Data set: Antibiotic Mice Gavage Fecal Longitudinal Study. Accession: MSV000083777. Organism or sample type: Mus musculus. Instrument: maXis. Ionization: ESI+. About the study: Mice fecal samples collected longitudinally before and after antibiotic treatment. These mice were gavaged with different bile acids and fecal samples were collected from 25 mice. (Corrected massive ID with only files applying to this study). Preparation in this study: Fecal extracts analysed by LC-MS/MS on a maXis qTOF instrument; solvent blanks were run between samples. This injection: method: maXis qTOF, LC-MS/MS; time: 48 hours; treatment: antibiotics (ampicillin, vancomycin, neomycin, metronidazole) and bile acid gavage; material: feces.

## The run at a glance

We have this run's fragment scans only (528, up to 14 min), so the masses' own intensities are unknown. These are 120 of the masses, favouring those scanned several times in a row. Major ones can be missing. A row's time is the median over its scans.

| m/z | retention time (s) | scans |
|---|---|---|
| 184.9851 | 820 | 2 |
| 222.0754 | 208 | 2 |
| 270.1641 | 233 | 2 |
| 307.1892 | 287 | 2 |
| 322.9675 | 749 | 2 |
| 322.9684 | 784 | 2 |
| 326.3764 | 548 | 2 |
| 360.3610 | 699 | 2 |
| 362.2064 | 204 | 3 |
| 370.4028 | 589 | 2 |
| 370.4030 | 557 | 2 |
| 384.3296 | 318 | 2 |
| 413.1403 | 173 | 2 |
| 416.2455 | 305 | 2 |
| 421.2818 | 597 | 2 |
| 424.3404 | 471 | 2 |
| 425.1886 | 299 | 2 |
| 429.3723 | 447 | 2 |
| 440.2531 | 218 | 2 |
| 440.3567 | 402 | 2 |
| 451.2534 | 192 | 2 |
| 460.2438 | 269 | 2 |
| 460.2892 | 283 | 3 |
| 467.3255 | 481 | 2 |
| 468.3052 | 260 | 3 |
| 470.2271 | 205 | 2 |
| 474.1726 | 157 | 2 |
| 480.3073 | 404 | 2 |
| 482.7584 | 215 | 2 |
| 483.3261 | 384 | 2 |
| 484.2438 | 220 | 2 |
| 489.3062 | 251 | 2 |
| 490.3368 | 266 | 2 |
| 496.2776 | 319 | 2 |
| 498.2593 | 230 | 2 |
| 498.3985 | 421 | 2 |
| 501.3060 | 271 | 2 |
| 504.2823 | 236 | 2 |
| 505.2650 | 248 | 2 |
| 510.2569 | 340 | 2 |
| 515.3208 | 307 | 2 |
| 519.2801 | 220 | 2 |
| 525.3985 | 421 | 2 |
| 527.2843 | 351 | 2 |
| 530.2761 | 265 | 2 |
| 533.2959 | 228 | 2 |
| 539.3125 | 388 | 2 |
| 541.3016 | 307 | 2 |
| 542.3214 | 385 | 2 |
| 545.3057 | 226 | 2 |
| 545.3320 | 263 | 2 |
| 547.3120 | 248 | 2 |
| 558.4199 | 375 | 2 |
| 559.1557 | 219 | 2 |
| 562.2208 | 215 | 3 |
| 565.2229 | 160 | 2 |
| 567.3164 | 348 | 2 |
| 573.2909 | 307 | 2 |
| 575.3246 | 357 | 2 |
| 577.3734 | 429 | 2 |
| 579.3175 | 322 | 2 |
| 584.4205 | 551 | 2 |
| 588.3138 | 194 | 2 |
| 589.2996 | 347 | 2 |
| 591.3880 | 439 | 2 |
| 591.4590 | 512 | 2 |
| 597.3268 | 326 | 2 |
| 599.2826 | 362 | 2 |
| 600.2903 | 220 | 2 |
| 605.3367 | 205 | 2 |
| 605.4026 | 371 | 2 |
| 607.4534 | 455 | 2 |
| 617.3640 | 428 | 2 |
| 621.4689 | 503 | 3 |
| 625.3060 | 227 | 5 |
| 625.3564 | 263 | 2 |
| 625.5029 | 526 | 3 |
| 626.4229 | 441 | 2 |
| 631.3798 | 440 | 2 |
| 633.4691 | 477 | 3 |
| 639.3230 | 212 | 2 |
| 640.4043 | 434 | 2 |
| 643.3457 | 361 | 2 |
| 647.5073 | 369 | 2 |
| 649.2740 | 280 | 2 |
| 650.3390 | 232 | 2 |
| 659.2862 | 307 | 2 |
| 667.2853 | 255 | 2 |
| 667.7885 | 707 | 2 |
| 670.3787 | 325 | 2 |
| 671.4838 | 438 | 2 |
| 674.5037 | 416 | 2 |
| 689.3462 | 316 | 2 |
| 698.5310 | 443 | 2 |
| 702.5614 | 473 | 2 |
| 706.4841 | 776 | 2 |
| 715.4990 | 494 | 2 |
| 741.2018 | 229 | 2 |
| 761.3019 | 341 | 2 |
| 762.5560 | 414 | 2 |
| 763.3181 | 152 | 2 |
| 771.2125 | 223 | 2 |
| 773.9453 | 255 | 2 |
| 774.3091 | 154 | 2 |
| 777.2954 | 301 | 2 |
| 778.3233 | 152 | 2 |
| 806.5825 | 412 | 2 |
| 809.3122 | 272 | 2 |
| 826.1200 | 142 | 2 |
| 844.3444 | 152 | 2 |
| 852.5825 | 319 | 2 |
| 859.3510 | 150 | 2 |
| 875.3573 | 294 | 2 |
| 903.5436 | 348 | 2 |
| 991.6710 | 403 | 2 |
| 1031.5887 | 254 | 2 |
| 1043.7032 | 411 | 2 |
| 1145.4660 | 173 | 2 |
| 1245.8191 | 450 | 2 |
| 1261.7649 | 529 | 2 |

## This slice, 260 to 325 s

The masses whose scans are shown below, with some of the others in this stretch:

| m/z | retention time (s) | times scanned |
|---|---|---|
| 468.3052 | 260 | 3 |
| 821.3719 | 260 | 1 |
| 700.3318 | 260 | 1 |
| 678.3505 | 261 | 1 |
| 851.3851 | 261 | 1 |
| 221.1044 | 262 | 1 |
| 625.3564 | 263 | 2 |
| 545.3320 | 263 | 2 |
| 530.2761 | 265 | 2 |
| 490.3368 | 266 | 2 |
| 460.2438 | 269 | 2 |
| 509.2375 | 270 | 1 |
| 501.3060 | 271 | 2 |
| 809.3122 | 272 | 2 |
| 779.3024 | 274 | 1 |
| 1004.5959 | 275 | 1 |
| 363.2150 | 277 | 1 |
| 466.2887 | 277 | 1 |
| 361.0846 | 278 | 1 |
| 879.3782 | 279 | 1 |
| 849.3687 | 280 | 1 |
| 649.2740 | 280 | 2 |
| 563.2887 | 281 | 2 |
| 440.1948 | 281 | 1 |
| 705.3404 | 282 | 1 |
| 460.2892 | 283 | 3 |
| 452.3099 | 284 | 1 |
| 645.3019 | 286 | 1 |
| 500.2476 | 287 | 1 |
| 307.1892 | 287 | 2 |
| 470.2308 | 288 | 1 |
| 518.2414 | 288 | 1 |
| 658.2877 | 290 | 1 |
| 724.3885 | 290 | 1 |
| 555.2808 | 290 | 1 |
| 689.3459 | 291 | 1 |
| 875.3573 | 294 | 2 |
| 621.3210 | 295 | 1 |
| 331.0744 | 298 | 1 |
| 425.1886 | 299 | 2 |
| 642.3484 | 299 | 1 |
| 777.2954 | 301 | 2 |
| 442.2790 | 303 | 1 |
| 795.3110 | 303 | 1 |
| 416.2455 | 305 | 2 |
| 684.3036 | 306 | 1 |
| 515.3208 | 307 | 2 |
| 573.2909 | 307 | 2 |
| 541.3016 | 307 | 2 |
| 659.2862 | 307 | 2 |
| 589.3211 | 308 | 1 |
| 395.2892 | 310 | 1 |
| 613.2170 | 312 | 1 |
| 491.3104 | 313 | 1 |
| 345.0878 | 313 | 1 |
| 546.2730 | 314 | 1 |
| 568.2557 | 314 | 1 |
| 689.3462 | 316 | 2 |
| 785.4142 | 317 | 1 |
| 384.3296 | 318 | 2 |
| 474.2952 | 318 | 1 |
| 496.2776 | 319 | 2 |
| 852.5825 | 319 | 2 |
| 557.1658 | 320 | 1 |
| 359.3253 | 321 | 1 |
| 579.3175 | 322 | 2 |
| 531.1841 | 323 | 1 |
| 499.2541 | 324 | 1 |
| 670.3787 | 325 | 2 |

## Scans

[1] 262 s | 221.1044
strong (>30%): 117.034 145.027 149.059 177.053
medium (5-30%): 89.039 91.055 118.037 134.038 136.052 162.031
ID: Probably not a sample metabolite as such: calcium adduct ion, CaC6H19N3O3+.

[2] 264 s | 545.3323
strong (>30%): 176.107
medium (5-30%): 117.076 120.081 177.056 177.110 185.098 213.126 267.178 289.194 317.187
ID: Likely formula C29H44N4O6 ([M+H]+, ion C29H45N4O6+). A better scan would help confirm this.
Peak formulas, by exact mass:
  m/z 120.081 C8H10N+
  m/z 176.107 C11H14NO+
  m/z 289.194 C22H25+
  m/z 317.187 C18H25N2O3+

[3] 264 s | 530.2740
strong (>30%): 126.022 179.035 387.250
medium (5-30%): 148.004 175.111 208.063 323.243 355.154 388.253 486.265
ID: Best ion formula, uncertain: C26H44NO8S+. A better scan would help confirm this.
Peak formulas, by exact mass:
  m/z 175.111 C12H15O+
  m/z 179.035 C9H7O4+
  m/z 208.063 C7H14NO4S+
  m/z 323.243 C16H35O6+
  m/z 486.265 C25H42O7S+•

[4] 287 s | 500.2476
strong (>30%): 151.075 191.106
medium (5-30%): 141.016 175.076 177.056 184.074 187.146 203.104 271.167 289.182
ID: Best ion formula, uncertain: C24H38NO10+.
Peak formulas, by exact mass:
  m/z 151.075 C9H11O2+
  m/z 175.076 C11H11O2+
  m/z 177.056 C13H7N+•
  m/z 191.106 C12H15O2+
  m/z 289.182 C21H23N+•

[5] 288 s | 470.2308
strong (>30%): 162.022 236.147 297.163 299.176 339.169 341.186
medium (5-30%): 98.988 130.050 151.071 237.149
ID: Candidate ion formulas, none certain: C22H36N3O6S+, score 0.08. Low-mass fragments fit 130.050 C5H8NO3+.

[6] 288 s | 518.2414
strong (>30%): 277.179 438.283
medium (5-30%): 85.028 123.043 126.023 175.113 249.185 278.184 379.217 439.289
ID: Likely formula C24H39NO9S ([M+H]+, ion C24H40NO9S+).
Possible structures for C24H39NO9S [M+H]+ (probability):
  C[N+](C)(C)CC(CC(=O)[O-])OC(=O)CCCCCCCCCCc1cc(O)cc(OS(=O)(=O)O)c1 (in silico): 22%
  something else: 78%
Peak formulas, by exact mass:
  m/z 85.028 C4H5O2+
  m/z 123.043 C7H7O2+
  m/z 126.023 C2H8NO3S+
  m/z 249.185 C16H25O2+
  m/z 277.179 C17H25O3+
  m/z 438.283 C24H40NO6+ (loss of SO3)

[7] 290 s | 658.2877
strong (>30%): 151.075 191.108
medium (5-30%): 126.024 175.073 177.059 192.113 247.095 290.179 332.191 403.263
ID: Not annotated.

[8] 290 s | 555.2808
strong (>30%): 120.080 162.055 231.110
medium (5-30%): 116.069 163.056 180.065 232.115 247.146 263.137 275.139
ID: Likely formula C29H38N4O7 ([M+H]+, ion C29H39N4O7+).
Possible structures for C29H38N4O7 [M+H]+ (probability):
  CC(C)CC(N)C(=O)NC(C(=O)NC(Cc1ccccc1)C(=O)N1CCCC1C(=O)O)C(O)c1ccc(O)cc1 (in silico): 14%
  CC(C)CC(NC(=O)C(N)C(O)c1ccc(O)cc1)C(=O)NC(Cc1ccccc1)C(=O)N1CCCC1C(=O)O (in silico): 3%
  something else: 83%
Peak formulas, by exact mass:
  m/z 120.080 C8H10N+
  m/z 162.055 C9H8NO2+
  m/z 180.065 C9H10NO3+
  m/z 247.146 C19H19+
  m/z 275.139 C15H19N2O3+

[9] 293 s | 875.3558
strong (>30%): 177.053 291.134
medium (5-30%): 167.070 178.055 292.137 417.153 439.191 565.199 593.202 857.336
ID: Best ion formula, uncertain: C46H55N2O15+.
Peak formulas, by exact mass:
  m/z 167.070 C9H11O3+
  m/z 291.134 C15H19N2O4+
  m/z 417.153 C22H25O8+
  m/z 593.202 C32H33O11+

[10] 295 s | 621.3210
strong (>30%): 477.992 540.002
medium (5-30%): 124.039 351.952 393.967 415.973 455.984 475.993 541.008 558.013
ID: Best ion formula, uncertain: C29H45N6O9+. A better scan would help confirm this. Some main peaks are unassigned, so the spectrum may be mixed.

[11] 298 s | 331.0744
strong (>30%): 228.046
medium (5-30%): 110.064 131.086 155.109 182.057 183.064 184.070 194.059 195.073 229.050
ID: Best ion formula, uncertain: C16H15N2O4S+.
Peak formulas, by exact mass:
  m/z 131.086 C10H11+ (loss of C6H4N2O4S)
  m/z 183.064 C9H11O4+ (loss of C7H4N2S)
  m/z 194.059 C13H8NO+ (loss of C3H7NO3S)
  m/z 228.046 C13H10NOS+ (loss of C3H5NO3)

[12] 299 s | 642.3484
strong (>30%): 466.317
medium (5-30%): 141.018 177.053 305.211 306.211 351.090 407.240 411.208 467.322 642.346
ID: Likely formula C32H51NO12 ([M+H]+, ion C32H52NO12+).
Possible structures for C32H51NO12 [M+H]+ (probability):
  C[N+](C)(C)CC(CC(=O)[O-])OC(=O)CCCCCCCCCCCCc1cc(O)cc(OC2OC(C(=O)O)C(O)C(O)C2O)c1 (in silico): 16%
  something else: 84%
Peak formulas, by exact mass:
  m/z 141.018 C6H5O4+
  m/z 305.211 C19H29O3+
  m/z 351.090 C13H19O11+
  m/z 407.240 C23H35O6+
  m/z 466.317 C26H44NO6+ (loss of C6H8O6)
  m/z 642.346 C32H52NO12+ precursor

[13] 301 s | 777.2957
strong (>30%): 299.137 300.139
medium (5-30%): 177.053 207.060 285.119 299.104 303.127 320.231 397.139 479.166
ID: Likely formula C39H44N4O13 ([M+H]+, ion C39H45N4O13+). A better scan would help confirm this.
Peak formulas, by exact mass:
  m/z 207.060 C6H11N2O6+
  m/z 299.137 C17H19N2O3+
  m/z 303.127 C10H23O10+
  m/z 479.166 C22H27N2O10+

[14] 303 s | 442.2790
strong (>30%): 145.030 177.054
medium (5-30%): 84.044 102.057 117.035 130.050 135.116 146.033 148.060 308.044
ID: Ion formula C23H40NO7+; adduct and structure open.
Peak formulas, by exact mass:
  m/z 177.054 C10H9O3+

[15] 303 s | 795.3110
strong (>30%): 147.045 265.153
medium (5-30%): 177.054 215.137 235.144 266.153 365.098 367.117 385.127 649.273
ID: Best ion formula, uncertain: C44H47N2O12+. A better scan would help confirm this.
Peak formulas, by exact mass:
  m/z 177.054 C10H9O3+
  m/z 235.144 C13H19N2O2+
  m/z 265.153 C14H21N2O3+
  m/z 266.153 C18H20NO+
  m/z 365.098 C16H17N2O8+
  m/z 367.117 C21H19O6+
  m/z 385.127 C21H21O7+

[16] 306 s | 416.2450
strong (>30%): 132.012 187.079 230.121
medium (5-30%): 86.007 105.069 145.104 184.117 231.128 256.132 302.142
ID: Best ion formula, uncertain: C21H38NO5S+. A better scan would help confirm this.
Peak formulas, by exact mass:
  m/z 105.069 C8H9+
  m/z 145.104 C8H17S+
  m/z 187.079 C9H15O2S+
  m/z 230.121 C11H20NO2S+ (loss of C10H18O3)
  m/z 302.142 C14H24NO4S+ (loss of C7H14O)

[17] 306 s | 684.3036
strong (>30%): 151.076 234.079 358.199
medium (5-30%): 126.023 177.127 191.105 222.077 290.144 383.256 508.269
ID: Best ion formula, uncertain: C33H50NO12S+.
Possible structures for C33H49NO12S [M+H]+ (probability):
  CC(=CCCC1(C)CCc2cc(OC3OC(C(=O)O)C(O)C(O)C3O)c(C)c(C)c2O1)CCC=C(C)CCC(=O)NCCS(=O)(=O)O (in silico): 14%
  something else: 86%
Peak formulas, by exact mass:
  m/z 126.023 C2H8NO3S+
  m/z 151.076 C9H11O2+
  m/z 177.127 C12H17O+
  m/z 191.105 C12H15O2+
  m/z 222.077 C11H12NO4+
  m/z 234.079 C9H16NO4S+
  m/z 358.199 C21H28NO4+
  m/z 383.256 C25H35O3+

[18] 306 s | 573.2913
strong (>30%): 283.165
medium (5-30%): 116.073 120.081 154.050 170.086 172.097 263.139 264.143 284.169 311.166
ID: Best ion formula, uncertain: C29H41N4O8+. A better scan would help confirm this.
Peak formulas, by exact mass:
  m/z 120.081 C8H10N+
  m/z 154.050 C7H8NO3+
  m/z 172.097 C8H14NO3+
  m/z 263.139 C14H19N2O3+
  m/z 283.165 C14H23N2O4+

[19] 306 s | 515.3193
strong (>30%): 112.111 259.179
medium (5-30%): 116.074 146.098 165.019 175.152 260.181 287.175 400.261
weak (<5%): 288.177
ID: Likely formula C28H42N4O5 ([M+H]+, ion C28H43N4O5+).
Peak formulas, by exact mass:
  m/z 112.111 C7H14N+
  m/z 165.019 C8H5O4+
  m/z 259.179 C16H23N2O+
  m/z 287.175 C17H23N2O2+

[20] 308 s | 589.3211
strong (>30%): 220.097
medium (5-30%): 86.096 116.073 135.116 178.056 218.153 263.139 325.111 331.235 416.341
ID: Low-mass fragments fit 135.116 C10H15+, 86.096 C5H12N+.

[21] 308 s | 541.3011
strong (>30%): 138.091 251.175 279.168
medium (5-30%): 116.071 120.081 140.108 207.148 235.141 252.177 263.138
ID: Likely formula C29H40N4O6 ([M+H]+, ion C29H41N4O6+).
Peak formulas, by exact mass:
  m/z 116.071 C5H10NO2+
  m/z 120.081 C8H10N+
  m/z 138.091 C8H12NO+
  m/z 140.108 C8H14NO+
  m/z 207.148 C12H19N2O+
  m/z 251.175 C14H23N2O2+
  m/z 263.138 C14H19N2O3+
  m/z 279.168 C15H23N2O3+

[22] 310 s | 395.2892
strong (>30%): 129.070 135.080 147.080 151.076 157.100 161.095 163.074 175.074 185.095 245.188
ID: Candidate ion formulas, none certain: C22H39N2O4+, score 0.43. Low-mass fragments fit 129.070 C10H9+.

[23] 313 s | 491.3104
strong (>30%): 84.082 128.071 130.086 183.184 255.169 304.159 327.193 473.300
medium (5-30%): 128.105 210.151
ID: Best ion formula, uncertain: C27H43N2O6+.
Possible structures for C27H42N2O6 [M+H]+ (probability):
  CC12CCC(=O)C=C1CCC1C2C(O)CC2(C)C1CCC2(O)C(=O)COC(=O)C(N)CCCCN: 19%
  something else: 81%
Peak formulas, by exact mass:
  m/z 128.071 C6H10NO2+
  m/z 130.086 C6H12NO2+
  m/z 255.169 C13H23N2O3+
  m/z 327.193 C21H27O3+ (loss of C6H16N2O3)
  m/z 473.300 C27H41N2O5+ (loss of H2O)

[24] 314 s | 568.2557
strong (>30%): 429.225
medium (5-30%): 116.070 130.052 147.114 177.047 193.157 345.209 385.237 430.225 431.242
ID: Likely formula C26H43NO9S ([M+Na]+, ion C26H43NNaO9S+). Another ion of the same compound would help confirm this.
Peak formulas, by exact mass:
  m/z 116.070 C5H10NO2+
  m/z 193.157 C11H22NaO+
  m/z 345.209 C18H33O4S+

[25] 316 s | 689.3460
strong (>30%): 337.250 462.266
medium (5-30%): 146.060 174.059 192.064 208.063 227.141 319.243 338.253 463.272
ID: Best ion formula, uncertain: C36H53N2O9S+.
Possible structures for C36H52N2O9S [M+H]+ (probability):
  CC(CCC(=O)NCCS(=O)(=O)O)C1CCC2C3C(O)CC4CC(OC(=O)CC5C(=O)Nc6ccccc65)CCC4(C)C3CC(O)C12C (in silico): 16%
  something else: 84%
Peak formulas, by exact mass:
  m/z 146.060 C9H8NO+
  m/z 174.059 C7H12NO2S+
  m/z 208.063 C7H14NO4S+
  m/z 463.272 C23H43O7S+

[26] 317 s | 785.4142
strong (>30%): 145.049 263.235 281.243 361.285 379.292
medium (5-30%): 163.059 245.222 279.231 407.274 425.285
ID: Best ion formula, uncertain: C36H65O18+. A better scan would help confirm this.

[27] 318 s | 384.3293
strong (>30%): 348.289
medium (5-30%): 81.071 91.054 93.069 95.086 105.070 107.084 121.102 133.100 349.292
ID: Low-mass fragments fit 105.070 C8H9+, 95.086 C7H11+, 93.069 C7H9+, 91.054 C7H7+.

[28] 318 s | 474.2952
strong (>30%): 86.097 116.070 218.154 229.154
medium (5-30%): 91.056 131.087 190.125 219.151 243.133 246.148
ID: Best ion formula, uncertain: C26H40N3O5+.
Peak formulas, by exact mass:
  m/z 116.070 C5H10NO2+
  m/z 218.154 C14H20NO+
  m/z 229.154 C11H21N2O3+
  m/z 243.133 C11H19N2O4+
  m/z 246.148 C15H20NO2+

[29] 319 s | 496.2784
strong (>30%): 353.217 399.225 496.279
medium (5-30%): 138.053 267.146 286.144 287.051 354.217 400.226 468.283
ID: Likely formula C26H39N3O5 ([M+Na]+, ion C26H39N3NaO5+). Class: Carboxylic acids and derivatives. Another ion of the same compound would help confirm this.
Peak formulas, by exact mass:
  m/z 138.053 C5H9NNaO2+
  m/z 267.146 C15H20N2NaO+
  m/z 286.144 C17H20NO3+
  m/z 287.051 C11H10N3NaO5+•
  m/z 468.283 C25H39N3NaO4+ (loss of CO)
  m/z 496.279 C26H39N3NaO5+ precursor

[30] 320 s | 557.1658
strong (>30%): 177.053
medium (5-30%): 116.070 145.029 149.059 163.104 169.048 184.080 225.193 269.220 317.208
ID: Best ion formula, uncertain: C28H29O12+. A better scan would help confirm this.
Peak formulas, by exact mass:
  m/z 149.059 C9H9O2+
  m/z 177.053 C10H9O3+

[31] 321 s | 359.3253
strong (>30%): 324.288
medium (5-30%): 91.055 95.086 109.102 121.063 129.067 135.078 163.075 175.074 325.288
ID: Best ion formula, uncertain: C20H43N2O3+. A better scan would help confirm this.
Peak formulas, by exact mass:
  m/z 95.086 C7H11+
  m/z 109.102 C8H13+
  m/z 129.067 C5H9N2O2+
  m/z 324.288 C20H38NO2+ (loss of H2O + NH3)

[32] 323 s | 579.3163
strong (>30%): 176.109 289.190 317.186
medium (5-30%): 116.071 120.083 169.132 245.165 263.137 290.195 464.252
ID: Likely formula C32H42N4O6 ([M+H]+, ion C32H43N4O6+).
Peak formulas, by exact mass:
  m/z 116.071 C5H10NO2+
  m/z 245.165 C15H21N2O+
  m/z 289.190 C17H25N2O2+
  m/z 317.186 C18H25N2O3+
  m/z 464.252 C27H34N3O4+ (loss of C5H9NO2)

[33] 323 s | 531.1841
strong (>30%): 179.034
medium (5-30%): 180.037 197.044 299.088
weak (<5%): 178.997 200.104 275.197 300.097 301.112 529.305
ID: Likely formula C27H30O11 ([M+H]+, ion C27H31O11+).
Peak formulas, by exact mass:
  m/z 179.034 C9H7O4+
  m/z 197.044 C9H9O5+
  m/z 301.112 C10H21O10+

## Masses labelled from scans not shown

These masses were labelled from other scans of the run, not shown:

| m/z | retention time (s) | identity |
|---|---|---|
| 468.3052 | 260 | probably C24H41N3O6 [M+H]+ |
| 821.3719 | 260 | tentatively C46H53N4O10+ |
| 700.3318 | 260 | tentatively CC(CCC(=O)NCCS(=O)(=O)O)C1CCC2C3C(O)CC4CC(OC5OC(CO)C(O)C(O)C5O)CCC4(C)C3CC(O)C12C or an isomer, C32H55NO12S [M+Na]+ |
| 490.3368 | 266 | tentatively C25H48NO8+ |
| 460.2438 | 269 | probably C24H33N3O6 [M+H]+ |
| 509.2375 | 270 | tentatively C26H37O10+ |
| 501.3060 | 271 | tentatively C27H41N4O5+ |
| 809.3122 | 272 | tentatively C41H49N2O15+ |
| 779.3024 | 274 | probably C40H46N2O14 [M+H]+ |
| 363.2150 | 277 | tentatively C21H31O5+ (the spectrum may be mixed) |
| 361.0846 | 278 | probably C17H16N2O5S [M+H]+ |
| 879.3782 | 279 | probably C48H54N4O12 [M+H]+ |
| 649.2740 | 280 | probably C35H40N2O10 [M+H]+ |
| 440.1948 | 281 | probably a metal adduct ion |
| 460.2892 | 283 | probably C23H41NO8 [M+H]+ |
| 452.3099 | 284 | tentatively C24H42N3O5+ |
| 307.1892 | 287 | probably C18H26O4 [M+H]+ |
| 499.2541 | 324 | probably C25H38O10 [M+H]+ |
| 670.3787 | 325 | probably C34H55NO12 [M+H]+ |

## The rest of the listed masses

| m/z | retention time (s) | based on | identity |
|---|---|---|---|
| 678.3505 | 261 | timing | probably [M+H]+ of the molecule that gives 700.3318 (C32H55NO12S) |
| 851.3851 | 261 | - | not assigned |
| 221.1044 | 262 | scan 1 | probably a calcium adduct ion |
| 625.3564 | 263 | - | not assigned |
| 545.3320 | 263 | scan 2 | probably C29H44N4O6 [M+H]+ |
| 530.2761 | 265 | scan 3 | tentatively C26H44NO8S+ |
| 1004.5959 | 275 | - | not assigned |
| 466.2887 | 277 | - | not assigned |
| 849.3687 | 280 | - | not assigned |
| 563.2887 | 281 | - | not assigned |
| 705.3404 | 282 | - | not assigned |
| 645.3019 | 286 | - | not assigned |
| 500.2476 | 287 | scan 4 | tentatively C24H38NO10+ |
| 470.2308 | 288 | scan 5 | not assigned |
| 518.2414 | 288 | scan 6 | probably C24H39NO9S [M+H]+ |
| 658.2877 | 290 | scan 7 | not assigned |
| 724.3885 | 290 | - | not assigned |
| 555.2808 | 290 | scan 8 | probably C29H38N4O7 [M+H]+ |
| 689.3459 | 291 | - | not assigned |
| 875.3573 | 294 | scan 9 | tentatively C46H55N2O15+ |
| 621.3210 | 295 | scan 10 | tentatively C29H45N6O9+ (the spectrum may be mixed) |
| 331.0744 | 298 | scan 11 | tentatively C16H15N2O4S+ |
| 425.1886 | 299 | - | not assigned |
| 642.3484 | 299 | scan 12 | probably C32H51NO12 [M+H]+ |
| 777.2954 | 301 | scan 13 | probably C39H44N4O13 [M+H]+ |
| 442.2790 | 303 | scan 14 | C23H40NO7+ |
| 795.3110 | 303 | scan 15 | tentatively C44H47N2O12+ |
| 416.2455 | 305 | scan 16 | tentatively C21H38NO5S+ |
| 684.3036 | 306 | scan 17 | tentatively C33H50NO12S+ |
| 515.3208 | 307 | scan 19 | probably C28H42N4O5 [M+H]+ |
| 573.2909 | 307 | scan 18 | tentatively C29H41N4O8+ |
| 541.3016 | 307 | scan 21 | probably C29H40N4O6 [M+H]+ |
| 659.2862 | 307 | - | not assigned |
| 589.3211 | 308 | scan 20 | not assigned |
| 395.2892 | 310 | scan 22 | not assigned |
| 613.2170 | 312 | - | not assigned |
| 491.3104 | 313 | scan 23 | tentatively C27H43N2O6+ |
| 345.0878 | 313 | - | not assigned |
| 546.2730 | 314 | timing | probably [M+H]+ of the molecule that gives 568.2557 (C26H43NO9S) |
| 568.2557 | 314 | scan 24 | probably C26H43NO9S [M+Na]+ |
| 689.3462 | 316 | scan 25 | tentatively C36H53N2O9S+ |
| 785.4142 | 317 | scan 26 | tentatively C36H65O18+ |
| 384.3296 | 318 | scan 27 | not assigned |
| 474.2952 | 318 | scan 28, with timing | probably [M+H]+ of the molecule that gives 496.2776 (C26H39N3O5) |
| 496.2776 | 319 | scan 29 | probably C26H39N3O5 [M+Na]+ |
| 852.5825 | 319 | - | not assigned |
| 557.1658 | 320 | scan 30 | tentatively C28H29O12+ |
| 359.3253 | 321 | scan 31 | tentatively C20H43N2O3+ |
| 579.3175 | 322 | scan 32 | probably C32H42N4O6 [M+H]+ |
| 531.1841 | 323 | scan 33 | probably C27H30O11 [M+H]+ |

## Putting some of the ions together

- At 260 s, 2 masses probably come from one molecule, tentatively CC(CCC(=O)NCCS(=O)(=O)O)C1CCC2C3C(O)CC4CC(OC5OC(CO)C(O)C(O)C5O)CCC4(C)C3CC(O)C12C or an isomer (C32H55NO12S): 700.3318 [M+Na]+ and 678.3505 [M+H]+.
- At 314 s, 2 masses probably come from one molecule, C26H43NO9S: 568.2557 [M+Na]+ and 546.2730 [M+H]+.
- At 319 s, 2 masses probably come from one molecule, C26H39N3O5: 496.2776 [M+Na]+ and 474.2952 [M+H]+.